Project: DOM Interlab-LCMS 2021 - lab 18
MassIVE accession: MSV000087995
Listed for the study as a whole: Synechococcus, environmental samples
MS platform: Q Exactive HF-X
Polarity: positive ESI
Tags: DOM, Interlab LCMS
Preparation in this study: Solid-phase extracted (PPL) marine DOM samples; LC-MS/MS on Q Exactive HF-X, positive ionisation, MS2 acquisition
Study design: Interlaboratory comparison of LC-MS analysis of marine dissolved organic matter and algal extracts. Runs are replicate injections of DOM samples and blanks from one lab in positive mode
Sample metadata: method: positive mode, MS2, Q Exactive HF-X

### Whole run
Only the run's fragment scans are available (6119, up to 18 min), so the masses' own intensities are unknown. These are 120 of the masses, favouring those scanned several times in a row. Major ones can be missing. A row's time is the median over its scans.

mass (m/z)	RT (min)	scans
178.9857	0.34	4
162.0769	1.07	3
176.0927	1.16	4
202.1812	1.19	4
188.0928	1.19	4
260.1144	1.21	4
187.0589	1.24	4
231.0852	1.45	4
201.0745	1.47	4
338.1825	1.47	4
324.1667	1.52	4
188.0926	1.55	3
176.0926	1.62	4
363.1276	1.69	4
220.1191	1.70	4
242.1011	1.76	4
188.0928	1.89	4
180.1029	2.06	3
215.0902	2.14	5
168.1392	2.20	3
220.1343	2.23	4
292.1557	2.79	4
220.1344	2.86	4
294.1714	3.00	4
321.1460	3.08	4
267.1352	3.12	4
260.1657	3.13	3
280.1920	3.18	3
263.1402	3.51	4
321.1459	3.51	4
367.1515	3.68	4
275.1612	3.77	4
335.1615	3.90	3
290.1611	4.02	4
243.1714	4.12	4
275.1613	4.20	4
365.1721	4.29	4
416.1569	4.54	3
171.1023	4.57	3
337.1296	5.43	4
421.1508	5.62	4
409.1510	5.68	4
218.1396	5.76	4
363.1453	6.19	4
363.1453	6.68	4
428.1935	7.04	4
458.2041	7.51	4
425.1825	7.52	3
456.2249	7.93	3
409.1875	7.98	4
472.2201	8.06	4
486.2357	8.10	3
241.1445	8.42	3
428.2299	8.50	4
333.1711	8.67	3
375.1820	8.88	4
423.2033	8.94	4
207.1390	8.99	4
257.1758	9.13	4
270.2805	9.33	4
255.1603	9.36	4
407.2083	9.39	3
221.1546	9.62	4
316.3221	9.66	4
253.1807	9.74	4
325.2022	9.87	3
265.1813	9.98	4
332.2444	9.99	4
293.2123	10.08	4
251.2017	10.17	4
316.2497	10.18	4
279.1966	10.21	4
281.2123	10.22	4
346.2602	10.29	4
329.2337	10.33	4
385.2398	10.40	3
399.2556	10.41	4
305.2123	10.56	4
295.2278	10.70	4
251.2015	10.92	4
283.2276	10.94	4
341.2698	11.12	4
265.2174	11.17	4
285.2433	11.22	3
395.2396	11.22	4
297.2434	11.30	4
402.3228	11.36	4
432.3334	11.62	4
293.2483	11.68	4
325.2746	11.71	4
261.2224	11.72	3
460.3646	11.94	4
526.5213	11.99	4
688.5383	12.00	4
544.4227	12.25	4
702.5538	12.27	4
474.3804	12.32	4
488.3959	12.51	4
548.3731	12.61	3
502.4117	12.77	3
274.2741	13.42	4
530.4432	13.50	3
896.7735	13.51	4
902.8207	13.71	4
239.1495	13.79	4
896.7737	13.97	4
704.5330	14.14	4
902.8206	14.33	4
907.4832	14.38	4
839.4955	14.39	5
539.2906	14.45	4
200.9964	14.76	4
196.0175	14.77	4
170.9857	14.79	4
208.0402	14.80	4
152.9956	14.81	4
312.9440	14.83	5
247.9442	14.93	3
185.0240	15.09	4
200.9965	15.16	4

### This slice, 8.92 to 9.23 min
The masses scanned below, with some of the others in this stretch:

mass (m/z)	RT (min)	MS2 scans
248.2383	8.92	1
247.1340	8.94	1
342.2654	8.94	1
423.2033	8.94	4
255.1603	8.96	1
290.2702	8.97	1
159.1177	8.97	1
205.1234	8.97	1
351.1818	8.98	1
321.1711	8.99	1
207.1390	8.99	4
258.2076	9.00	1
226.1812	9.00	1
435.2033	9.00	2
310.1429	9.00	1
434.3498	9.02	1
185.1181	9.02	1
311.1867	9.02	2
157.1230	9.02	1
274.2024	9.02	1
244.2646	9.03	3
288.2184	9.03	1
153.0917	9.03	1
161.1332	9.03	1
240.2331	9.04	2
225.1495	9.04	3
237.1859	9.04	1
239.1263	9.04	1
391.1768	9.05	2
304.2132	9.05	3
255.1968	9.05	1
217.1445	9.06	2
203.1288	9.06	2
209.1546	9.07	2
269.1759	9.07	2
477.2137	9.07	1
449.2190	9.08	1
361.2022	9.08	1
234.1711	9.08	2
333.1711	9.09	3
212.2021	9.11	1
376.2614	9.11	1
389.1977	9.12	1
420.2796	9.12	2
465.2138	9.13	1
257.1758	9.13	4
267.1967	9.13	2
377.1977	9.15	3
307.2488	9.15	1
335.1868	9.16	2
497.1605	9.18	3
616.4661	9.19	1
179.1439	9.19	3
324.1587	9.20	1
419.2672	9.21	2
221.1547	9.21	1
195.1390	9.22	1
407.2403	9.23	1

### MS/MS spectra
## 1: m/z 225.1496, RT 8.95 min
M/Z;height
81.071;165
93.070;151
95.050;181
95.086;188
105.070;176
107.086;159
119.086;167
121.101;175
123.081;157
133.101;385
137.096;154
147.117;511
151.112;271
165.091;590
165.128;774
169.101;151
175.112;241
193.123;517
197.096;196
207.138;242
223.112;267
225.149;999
Composition C13H21O3+; not identified further.
Peak formulas, by exact mass: 81.071 C6H9+ | 93.070 C7H9+ | 95.050 C6H7O+ | 95.086 C7H11+ | 105.070 C8H9+ | 107.086 C8H11+ | 119.086 C9H11+ | 121.101 C9H13+ | 123.081 C8H11O+ | 133.101 C10H13+ (C3H8O3 lost) | 137.096 C9H13O+ (C4H8O2 lost) | 147.117 C11H15+ (C2H6O3 lost) | 151.112 C10H15O+ (C3H6O2 lost) | 165.091 C10H13O2+ (C3H8O lost) | 165.128 C11H17O+ (C2H4O2 lost) | 175.112 C12H15O+ | 193.123 C12H17O2+ (CH4O lost) | 207.138 C13H19O2+ (H2O lost) | 225.149 C13H21O3+ (precursor)

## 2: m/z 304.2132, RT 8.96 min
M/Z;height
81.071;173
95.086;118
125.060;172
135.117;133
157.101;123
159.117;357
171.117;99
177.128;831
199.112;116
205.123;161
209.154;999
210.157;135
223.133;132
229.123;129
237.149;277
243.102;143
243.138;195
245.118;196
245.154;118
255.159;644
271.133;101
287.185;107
Ion C15H30NO5+, likely [M+NH4]+ of C15H26O5; structure open.
Peak formulas, by exact mass: 81.071 C6H9+ | 95.086 C7H11+ | 125.060 C7H9O2+ | 135.117 C10H15+ | 157.101 C12H13+ | 159.117 C12H15+ | 171.117 C13H15+ | 177.128 C12H17O+ | 205.123 C13H17O2+ | 209.154 C13H21O2+ | 223.133 C13H19O3+ | 237.149 C14H21O3+ | 255.159 C14H23O4+ | 287.185 C15H27O5+ (NH3 lost)

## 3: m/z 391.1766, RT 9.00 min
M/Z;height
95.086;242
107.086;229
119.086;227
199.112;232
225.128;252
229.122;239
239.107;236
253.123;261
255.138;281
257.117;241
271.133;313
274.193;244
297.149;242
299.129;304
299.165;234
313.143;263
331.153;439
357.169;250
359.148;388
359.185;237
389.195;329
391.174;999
Ion formula probably C21H27O7+.
Peak formulas, by exact mass: 95.086 C7H11+ | 107.086 C8H11+ | 119.086 C9H11+ | 199.112 C14H15O+ | 225.128 C16H17O+ | 229.122 C15H17O2+ | 239.107 C16H15O2+ | 253.123 C17H17O2+ | 255.138 C17H19O2+ | 257.117 C16H17O3+ | 271.133 C17H19O3+ | 274.193 C18H26O2+• | 297.149 C19H21O3+ (C2H6O4 lost) | 299.129 C18H19O4+ (C3H8O3 lost) | 299.165 C19H23O3+ (C2H4O4 lost) | 313.143 C19H21O4+ (C2H6O3 lost) | 359.148 C20H23O6+ (CH4O lost) | 391.174 C21H27O7+ (precursor)

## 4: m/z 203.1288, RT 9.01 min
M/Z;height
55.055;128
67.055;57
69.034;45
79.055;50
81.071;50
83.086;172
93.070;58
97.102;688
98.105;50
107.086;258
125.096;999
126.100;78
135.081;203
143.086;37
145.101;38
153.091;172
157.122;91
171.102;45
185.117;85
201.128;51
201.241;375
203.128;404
Composition C10H19O4+; not identified further. May be an in-source fragment.
Peak formulas, by exact mass: 55.055 C4H7+ | 67.055 C5H7+ | 69.034 C4H5O+ | 79.055 C6H7+ | 81.071 C6H9+ | 83.086 C6H11+ | 93.070 C7H9+ | 97.102 C7H13+ | 107.086 C8H11+ | 125.096 C8H13O+ (C2H6O3 lost) | 135.081 C9H11O+ | 153.091 C9H13O2+ | 157.122 C9H17O2+ (CH2O2 lost) | 171.102 C9H15O3+ (CH4O lost) | 185.117 C10H17O3+ (H2O lost) | 203.128 C10H19O4+ (precursor)

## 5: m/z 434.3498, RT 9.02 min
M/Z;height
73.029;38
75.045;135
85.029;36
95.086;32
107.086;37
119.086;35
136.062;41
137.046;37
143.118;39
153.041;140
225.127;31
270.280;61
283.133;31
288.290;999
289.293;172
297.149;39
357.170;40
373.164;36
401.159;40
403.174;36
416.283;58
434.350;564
Composition C23H48NO6+; not identified further. A better scan would help confirm this.
Peak formulas, by exact mass: 75.045 C3H7O2+ | 136.062 C4H10NO4+ | 270.280 C17H36NO+ | 288.290 C17H38NO2+ | 434.350 C23H48NO6+ (precursor)

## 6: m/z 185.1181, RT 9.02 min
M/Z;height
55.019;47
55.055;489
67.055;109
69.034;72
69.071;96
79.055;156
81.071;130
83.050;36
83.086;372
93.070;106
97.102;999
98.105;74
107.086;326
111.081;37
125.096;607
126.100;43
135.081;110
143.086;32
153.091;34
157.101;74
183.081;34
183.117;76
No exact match. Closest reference: Azelaic acid, O=C(O)CCCCCCCC(=O)O ([M+H-H2O]+ 171.1016), shifted by +14.0157 (+CH2). That gives C10H17O3+. Likely change: one more CH2 (methylated form or homolog). Treat the relationship as a lead only.
Peak formulas, by exact mass: 55.019 C3H3O+ | 55.055 C4H7+ | 67.055 C5H7+ | 69.034 C4H5O+ | 69.071 C5H9+ | 79.055 C6H7+ | 81.071 C6H9+ | 83.050 C5H7O+ | 83.086 C6H11+ | 93.070 C7H9+ (C3H8O3 lost) | 97.102 C7H13+ (C3H4O3 lost) | 107.086 C8H11+ (C2H6O3 lost) | 111.081 C7H11O+ (C3H6O2 lost) | 125.096 C8H13O+ (C2H4O2 lost) | 135.081 C9H11O+

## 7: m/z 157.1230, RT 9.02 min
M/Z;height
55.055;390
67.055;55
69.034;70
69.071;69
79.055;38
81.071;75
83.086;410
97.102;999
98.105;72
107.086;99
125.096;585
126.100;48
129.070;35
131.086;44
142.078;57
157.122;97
Composition C9H17O2+; not identified further.
Peak formulas, by exact mass: 55.055 C4H7+ | 67.055 C5H7+ (C4H10O2 lost) | 69.034 C4H5O+ (C5H12O lost) | 69.071 C5H9+ (C4H8O2 lost) | 81.071 C6H9+ (C3H8O2 lost) | 83.086 C6H11+ (C3H6O2 lost) | 97.102 C7H13+ (C2H4O2 lost) | 107.086 C8H11+ | 125.096 C8H13O+ (CH4O lost) | 157.122 C9H17O2+ (precursor)

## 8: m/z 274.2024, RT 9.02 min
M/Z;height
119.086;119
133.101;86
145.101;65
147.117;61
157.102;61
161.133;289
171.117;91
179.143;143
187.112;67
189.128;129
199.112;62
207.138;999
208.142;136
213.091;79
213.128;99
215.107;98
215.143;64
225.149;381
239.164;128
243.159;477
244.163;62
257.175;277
Composition C14H28NO4+; not identified further.
Peak formulas, by exact mass: 119.086 C9H11+ | 133.101 C10H13+ | 145.101 C11H13+ | 147.117 C11H15+ | 157.102 C12H13+ | 161.133 C12H17+ | 171.117 C13H15+ | 179.143 C12H19O+ | 189.128 C13H17O+ | 207.138 C13H19O2+ | 225.149 C13H21O3+ | 239.164 C14H23O3+ (H2O + NH3 lost) | 243.159 C13H23O4+ (CH5N lost) | 257.175 C14H25O4+ (NH3 lost)

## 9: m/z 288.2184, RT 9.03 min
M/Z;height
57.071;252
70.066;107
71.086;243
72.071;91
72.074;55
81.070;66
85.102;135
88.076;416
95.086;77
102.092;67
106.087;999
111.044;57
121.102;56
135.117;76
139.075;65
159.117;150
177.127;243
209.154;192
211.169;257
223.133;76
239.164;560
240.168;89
Ion formula probably C15H30NO4+. A better scan would help confirm this.
Peak formulas, by exact mass: 57.071 C4H9+ | 71.086 C5H11+ | 81.070 C6H9+ | 85.102 C6H13+ | 95.086 C7H11+ | 111.044 C6H7O2+ | 121.102 C9H13+ | 135.117 C10H15+ | 139.075 C8H11O2+ | 159.117 C12H15+ | 177.127 C12H17O+ | 209.154 C13H21O2+ | 211.169 C13H23O2+ (C2H7NO2 lost) | 239.164 C14H23O3+

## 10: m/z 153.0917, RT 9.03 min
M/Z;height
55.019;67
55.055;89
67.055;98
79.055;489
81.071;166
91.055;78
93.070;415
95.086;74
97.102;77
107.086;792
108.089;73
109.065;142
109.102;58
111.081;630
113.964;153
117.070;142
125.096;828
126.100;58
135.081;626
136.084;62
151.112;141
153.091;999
Composition C9H13O2+; not identified further. May be an in-source fragment.
Peak formulas, by exact mass: 55.019 C3H3O+ (C6H10O lost) | 55.055 C4H7+ (C5H6O2 lost) | 67.055 C5H7+ (C4H6O2 lost) | 79.055 C6H7+ (C3H6O2 lost) | 81.071 C6H9+ (C3H4O2 lost) | 91.055 C7H7+ (C2H6O2 lost) | 93.070 C7H9+ (C2H4O2 lost) | 95.086 C7H11+ (C2H2O2 lost) | 97.102 C7H13+ (C2O2 lost) | 107.086 C8H11+ (CH2O2 lost) | 109.065 C7H9O+ (C2H4O lost) | 109.102 C8H13+ (CO2 lost) | 111.081 C7H11O+ (C2H2O lost) | 117.070 C9H9+ (2 H2O lost) | 125.096 C8H13O+ (CO lost) | 135.081 C9H11O+ (H2O lost) | 153.091 C9H13O2+ (precursor)

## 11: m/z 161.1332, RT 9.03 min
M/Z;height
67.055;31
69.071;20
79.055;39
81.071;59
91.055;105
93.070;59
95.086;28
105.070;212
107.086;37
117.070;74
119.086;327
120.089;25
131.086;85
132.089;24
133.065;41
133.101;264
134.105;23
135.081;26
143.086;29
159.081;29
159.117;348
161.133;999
Composition C12H17+; not identified further.
Peak formulas, by exact mass: 67.055 C5H7+ (C7H10 lost) | 69.071 C5H9+ (C7H8 lost) | 79.055 C6H7+ (C6H10 lost) | 81.071 C6H9+ (C6H8 lost) | 91.055 C7H7+ (C5H10 lost) | 93.070 C7H9+ (C5H8 lost) | 95.086 C7H11+ (C5H6 lost) | 105.070 C8H9+ (C4H8 lost) | 107.086 C8H11+ (C4H6 lost) | 117.070 C9H9+ (C3H8 lost) | 119.086 C9H11+ (C3H6 lost) | 131.086 C10H11+ (C2H6 lost) | 133.101 C10H13+ (C2H4 lost) | 161.133 C12H17+ (precursor)

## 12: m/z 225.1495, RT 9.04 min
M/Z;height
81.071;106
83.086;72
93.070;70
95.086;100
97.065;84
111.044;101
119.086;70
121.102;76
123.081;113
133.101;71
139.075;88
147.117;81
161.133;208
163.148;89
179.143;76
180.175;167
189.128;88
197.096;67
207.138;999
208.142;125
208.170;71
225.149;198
Composition C13H21O3+; not identified further.
Peak formulas, by exact mass: 81.071 C6H9+ | 83.086 C6H11+ | 93.070 C7H9+ | 95.086 C7H11+ | 97.065 C6H9O+ | 111.044 C6H7O2+ | 119.086 C9H11+ | 121.102 C9H13+ | 123.081 C8H11O+ | 133.101 C10H13+ (C3H8O3 lost) | 139.075 C8H11O2+ (C5H10O lost) | 147.117 C11H15+ (C2H6O3 lost) | 161.133 C12H17+ (CH2O2 + H2O lost) | 163.148 C12H19+ (CH2O3 lost) | 179.143 C12H19O+ (CH2O2 lost) | 189.128 C13H17O+ (2 H2O lost) | 207.138 C13H19O2+ (H2O lost) | 225.149 C13H21O3+ (precursor)

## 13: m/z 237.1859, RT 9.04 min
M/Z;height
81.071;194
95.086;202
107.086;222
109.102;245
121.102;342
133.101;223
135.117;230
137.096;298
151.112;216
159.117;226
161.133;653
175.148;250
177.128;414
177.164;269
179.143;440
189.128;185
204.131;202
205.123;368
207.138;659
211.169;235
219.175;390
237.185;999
Composition C15H25O2+; not identified further.
Peak formulas, by exact mass: 81.071 C6H9+ | 95.086 C7H11+ | 107.086 C8H11+ | 109.102 C8H13+ | 121.102 C9H13+ | 133.101 C10H13+ | 135.117 C10H15+ | 137.096 C9H13O+ | 151.112 C10H15O+ (C5H10O lost) | 159.117 C12H15+ | 161.133 C12H17+ (C3H8O2 lost) | 175.148 C13H19+ (C2H6O2 lost) | 177.128 C12H17O+ (C3H8O lost) | 177.164 C13H21+ (C2H4O2 lost) | 179.143 C12H19O+ (C3H6O lost) | 189.128 C13H17O+ | 207.138 C13H19O2+ (C2H6 lost) | 211.169 C13H23O2+ (C2H2 lost) | 219.175 C15H23O+ (H2O lost) | 237.185 C15H25O2+ (precursor)

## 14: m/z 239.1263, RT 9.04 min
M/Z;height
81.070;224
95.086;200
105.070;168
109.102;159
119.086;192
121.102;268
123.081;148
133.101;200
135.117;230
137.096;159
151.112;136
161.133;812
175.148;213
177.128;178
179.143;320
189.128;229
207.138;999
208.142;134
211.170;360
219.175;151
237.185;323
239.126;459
Ion formula probably C11H20NaO4+.

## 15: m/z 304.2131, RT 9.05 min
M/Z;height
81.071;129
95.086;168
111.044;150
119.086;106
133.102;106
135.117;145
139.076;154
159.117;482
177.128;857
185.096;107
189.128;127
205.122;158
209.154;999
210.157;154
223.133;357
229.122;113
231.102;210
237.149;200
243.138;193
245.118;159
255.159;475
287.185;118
Ion C15H30NO5+, likely [M+NH4]+ of C15H26O5; structure open.
Peak formulas, by exact mass: 81.071 C6H9+ | 95.086 C7H11+ | 111.044 C6H7O2+ | 119.086 C9H11+ | 133.102 C10H13+ | 135.117 C10H15+ | 139.076 C8H11O2+ | 159.117 C12H15+ | 177.128 C12H17O+ | 189.128 C13H17O+ | 205.122 C13H17O2+ | 209.154 C13H21O2+ | 223.133 C13H19O3+ | 237.149 C14H21O3+ | 255.159 C14H23O4+ | 287.185 C15H27O5+ (NH3 lost)

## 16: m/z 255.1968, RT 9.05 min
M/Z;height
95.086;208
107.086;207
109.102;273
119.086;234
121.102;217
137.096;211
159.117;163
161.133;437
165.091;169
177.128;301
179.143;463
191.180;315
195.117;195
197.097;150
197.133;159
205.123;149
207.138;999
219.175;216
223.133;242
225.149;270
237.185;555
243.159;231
Composition C15H27O3+; not identified further.
Peak formulas, by exact mass: 95.086 C7H11+ | 107.086 C8H11+ | 109.102 C8H13+ | 119.086 C9H11+ | 121.102 C9H13+ | 137.096 C9H13O+ | 159.117 C12H15+ | 161.133 C12H17+ | 177.128 C12H17O+ | 179.143 C12H19O+ (C3H8O2 lost) | 191.180 C14H23+ (CH2O2 + H2O lost) | 207.138 C13H19O2+ | 219.175 C15H23O+ (2 H2O lost) | 225.149 C13H21O3+ (C2H6 lost) | 237.185 C15H25O2+ (H2O lost)

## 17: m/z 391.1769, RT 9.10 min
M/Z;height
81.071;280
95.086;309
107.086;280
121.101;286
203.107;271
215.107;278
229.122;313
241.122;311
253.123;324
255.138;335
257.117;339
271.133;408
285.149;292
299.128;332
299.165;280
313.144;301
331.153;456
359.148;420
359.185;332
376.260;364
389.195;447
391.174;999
Ion formula probably C21H27O7+.
Peak formulas, by exact mass: 81.071 C6H9+ | 95.086 C7H11+ | 107.086 C8H11+ | 121.101 C9H13+ | 203.107 C13H15O2+ | 215.107 C14H15O2+ | 229.122 C15H17O2+ | 241.122 C16H17O2+ | 253.123 C17H17O2+ | 255.138 C17H19O2+ | 257.117 C16H17O3+ | 271.133 C17H19O3+ | 285.149 C18H21O3+ | 299.128 C18H19O4+ (C3H8O3 lost) | 299.165 C19H23O3+ (C2H4O4 lost) | 313.144 C19H21O4+ (C2H6O3 lost) | 331.153 C19H23O5+ (C2H4O2 lost) | 359.148 C20H23O6+ (CH4O lost) | 391.174 C21H27O7+ (precursor)

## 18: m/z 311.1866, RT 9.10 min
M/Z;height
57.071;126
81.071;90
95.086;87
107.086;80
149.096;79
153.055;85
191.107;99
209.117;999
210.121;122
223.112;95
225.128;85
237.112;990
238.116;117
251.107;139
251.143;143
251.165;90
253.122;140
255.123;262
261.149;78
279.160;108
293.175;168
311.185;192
Ion formula probably C17H27O5+.
Peak formulas, by exact mass: 57.071 C4H9+ | 81.071 C6H9+ | 95.086 C7H11+ | 107.086 C8H11+ | 149.096 C10H13O+ | 153.055 C8H9O3+ | 191.107 C12H15O2+ | 209.117 C12H17O3+ | 223.112 C16H15O+ | 225.128 C16H17O+ | 237.112 C13H17O4+ (C4H10O lost) | 251.165 C15H23O3+ (C2H4O2 lost) | 255.123 C13H19O5+ (C4H8 lost) | 261.149 C16H21O3+ | 279.160 C16H23O4+ (CH4O lost) | 293.175 C17H25O4+ (H2O lost) | 311.185 C17H27O5+ (precursor)

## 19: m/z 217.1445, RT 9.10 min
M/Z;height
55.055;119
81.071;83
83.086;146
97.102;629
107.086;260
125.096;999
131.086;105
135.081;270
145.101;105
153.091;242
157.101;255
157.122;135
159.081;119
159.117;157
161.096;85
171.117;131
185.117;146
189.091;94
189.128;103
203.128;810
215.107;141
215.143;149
Ion C11H21O4+, likely [M+H]+ of C11H20O4; structure open.
Ranked candidates for C11H20O4 [M+H]+: Dimethyl azelate, COC(=O)CCCCCCCC(=O)OC (16%) | azelaic acid monoethyl ester, CCOC(=O)CCCCCCCC(=O)O (7%) | 10-Methoxy-10-oxodecanoic acid, COC(=O)CCCCCCCCC(=O)O (6%) | other (71%)
Peak formulas, by exact mass: 55.055 C4H7+ | 81.071 C6H9+ | 83.086 C6H11+ | 97.102 C7H13+ | 107.086 C8H11+ | 125.096 C8H13O+ (C3H8O3 lost) | 131.086 C10H11+ | 135.081 C9H11O+ | 145.101 C11H13+ | 153.091 C9H13O2+ | 157.122 C9H17O2+ (C2H4O2 lost) | 185.117 C10H17O3+ (CH4O lost) | 203.128 C10H19O4+ (CH2 lost)

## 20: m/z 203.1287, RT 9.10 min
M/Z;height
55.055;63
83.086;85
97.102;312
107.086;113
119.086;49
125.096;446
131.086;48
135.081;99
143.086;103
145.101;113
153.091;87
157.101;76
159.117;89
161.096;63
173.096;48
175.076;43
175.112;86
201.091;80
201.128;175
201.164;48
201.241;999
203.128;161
Ion formula probably C10H19O4+. May be an in-source fragment.

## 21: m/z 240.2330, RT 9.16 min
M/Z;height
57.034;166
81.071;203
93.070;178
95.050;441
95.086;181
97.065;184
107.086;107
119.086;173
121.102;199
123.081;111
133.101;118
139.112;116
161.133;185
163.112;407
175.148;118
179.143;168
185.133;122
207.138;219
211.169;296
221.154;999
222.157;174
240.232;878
Ion C15H30NO+, likely [M+NH4]+ of C15H26O; structure open.

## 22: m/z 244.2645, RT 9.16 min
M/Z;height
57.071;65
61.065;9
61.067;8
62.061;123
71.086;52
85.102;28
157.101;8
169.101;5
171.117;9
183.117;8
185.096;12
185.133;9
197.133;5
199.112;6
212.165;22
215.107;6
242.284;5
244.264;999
Ion C15H34NO+, likely [M+H]+ of C15H33NO; structure open.
Ranked candidates for C15H33NO [M+H]+: 2-(tridecan-2-ylamino)ethanol, CCCCCCCCCCCC(C)NCCO (15%) | other (85%)
Peak formulas, by exact mass: 57.071 C4H9+ | 61.065 C3H9O+ | 62.061 C2H8NO+ | 71.086 C5H11+ | 85.102 C6H13+ | 244.264 C15H34NO+ (precursor)

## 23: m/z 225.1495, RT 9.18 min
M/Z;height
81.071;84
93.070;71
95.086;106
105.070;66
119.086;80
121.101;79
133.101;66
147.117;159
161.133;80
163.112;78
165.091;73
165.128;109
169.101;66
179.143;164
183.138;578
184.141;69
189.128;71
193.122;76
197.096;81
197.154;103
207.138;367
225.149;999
Composition C13H21O3+; not identified further.
Peak formulas, by exact mass: 81.071 C6H9+ | 93.070 C7H9+ | 95.086 C7H11+ | 105.070 C8H9+ | 119.086 C9H11+ | 121.101 C9H13+ | 133.101 C10H13+ (C3H8O3 lost) | 147.117 C11H15+ (C2H6O3 lost) | 161.133 C12H17+ (CH2O2 + H2O lost) | 163.112 C11H15O+ (C2H6O2 lost) | 165.091 C10H13O2+ (C3H8O lost) | 165.128 C11H17O+ (C2H4O2 lost) | 179.143 C12H19O+ (CH2O2 lost) | 183.138 C11H19O2+ (C2H2O lost) | 189.128 C13H17O+ (2 H2O lost) | 193.122 C12H17O2+ (CH4O lost) | 197.154 C12H21O2+ (CO lost) | 207.138 C13H19O2+ (H2O lost) | 225.149 C13H21O3+ (precursor)

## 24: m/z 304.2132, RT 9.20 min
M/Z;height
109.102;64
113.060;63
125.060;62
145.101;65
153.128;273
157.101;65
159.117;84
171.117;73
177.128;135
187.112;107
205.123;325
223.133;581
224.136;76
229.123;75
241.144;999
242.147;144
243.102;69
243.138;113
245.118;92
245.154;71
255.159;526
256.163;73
Ion C15H30NO5+, likely [M+NH4]+ of C15H26O5; structure open.
Peak formulas, by exact mass: 109.102 C8H13+ | 113.060 C6H9O2+ | 125.060 C7H9O2+ | 145.101 C11H13+ | 153.128 C10H17O+ | 157.101 C12H13+ | 159.117 C12H15+ | 171.117 C13H15+ | 177.128 C12H17O+ | 187.112 C13H15O+ | 205.123 C13H17O2+ | 223.133 C13H19O3+ | 241.144 C13H21O4+ | 255.159 C14H23O4+

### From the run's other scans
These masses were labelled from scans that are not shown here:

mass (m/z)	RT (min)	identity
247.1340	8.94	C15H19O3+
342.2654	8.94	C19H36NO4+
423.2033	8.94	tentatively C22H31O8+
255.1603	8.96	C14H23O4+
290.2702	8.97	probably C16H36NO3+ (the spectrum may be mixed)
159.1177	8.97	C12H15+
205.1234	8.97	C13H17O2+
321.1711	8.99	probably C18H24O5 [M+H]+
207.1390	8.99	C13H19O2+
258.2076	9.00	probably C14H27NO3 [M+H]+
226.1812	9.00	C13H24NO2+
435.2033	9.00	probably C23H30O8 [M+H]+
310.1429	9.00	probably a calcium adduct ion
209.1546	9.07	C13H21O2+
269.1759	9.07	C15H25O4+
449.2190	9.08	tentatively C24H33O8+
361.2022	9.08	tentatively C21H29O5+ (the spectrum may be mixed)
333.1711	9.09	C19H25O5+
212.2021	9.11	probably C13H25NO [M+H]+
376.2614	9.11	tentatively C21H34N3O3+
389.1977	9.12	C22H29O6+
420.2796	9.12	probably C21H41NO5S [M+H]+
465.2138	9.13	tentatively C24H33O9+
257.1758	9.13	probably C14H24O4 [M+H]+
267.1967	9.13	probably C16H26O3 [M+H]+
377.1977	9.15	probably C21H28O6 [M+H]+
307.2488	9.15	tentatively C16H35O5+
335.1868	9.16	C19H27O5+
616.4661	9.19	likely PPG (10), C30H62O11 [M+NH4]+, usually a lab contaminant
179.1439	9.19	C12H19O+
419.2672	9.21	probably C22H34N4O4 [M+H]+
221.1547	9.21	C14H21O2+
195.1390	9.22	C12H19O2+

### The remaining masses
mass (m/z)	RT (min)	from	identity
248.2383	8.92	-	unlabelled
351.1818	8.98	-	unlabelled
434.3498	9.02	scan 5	probably C23H48NO6+
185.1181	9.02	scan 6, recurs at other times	C10H17O3+ (perhaps background, or a peak's tail)
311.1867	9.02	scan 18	tentatively C17H27O5+
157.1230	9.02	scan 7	C9H17O2+
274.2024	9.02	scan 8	C14H28NO4+
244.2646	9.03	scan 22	probably C15H33NO [M+H]+
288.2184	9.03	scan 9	tentatively C15H30NO4+
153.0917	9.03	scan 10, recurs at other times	C9H13O2+ (perhaps background, or a peak's tail)
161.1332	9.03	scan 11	C12H17+
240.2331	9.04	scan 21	probably C15H26O [M+NH4]+
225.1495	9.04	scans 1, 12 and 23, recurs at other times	C13H21O3+ (perhaps background, or a peak's tail)
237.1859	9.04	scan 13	C15H25O2+
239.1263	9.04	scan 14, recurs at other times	tentatively C11H20NaO4+ (perhaps background, or a peak's tail)
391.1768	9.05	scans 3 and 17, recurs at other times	tentatively C21H27O7+ (perhaps background, or a peak's tail)
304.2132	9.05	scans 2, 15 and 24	probably C15H26O5 [M+NH4]+
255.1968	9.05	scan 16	C15H27O3+
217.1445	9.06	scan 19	probably C11H20O4 [M+H]+
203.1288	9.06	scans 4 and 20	C10H19O4+
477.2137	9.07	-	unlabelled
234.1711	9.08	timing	probably [M+NH4]+ of the molecule that gives 217.1445 (C11H20O4)
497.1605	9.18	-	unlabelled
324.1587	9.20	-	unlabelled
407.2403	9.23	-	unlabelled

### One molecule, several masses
- At 9.06 min, 2 masses probably come from one molecule, C11H20O4: 217.1445 [M+H]+ and 234.1711 [M+NH4]+.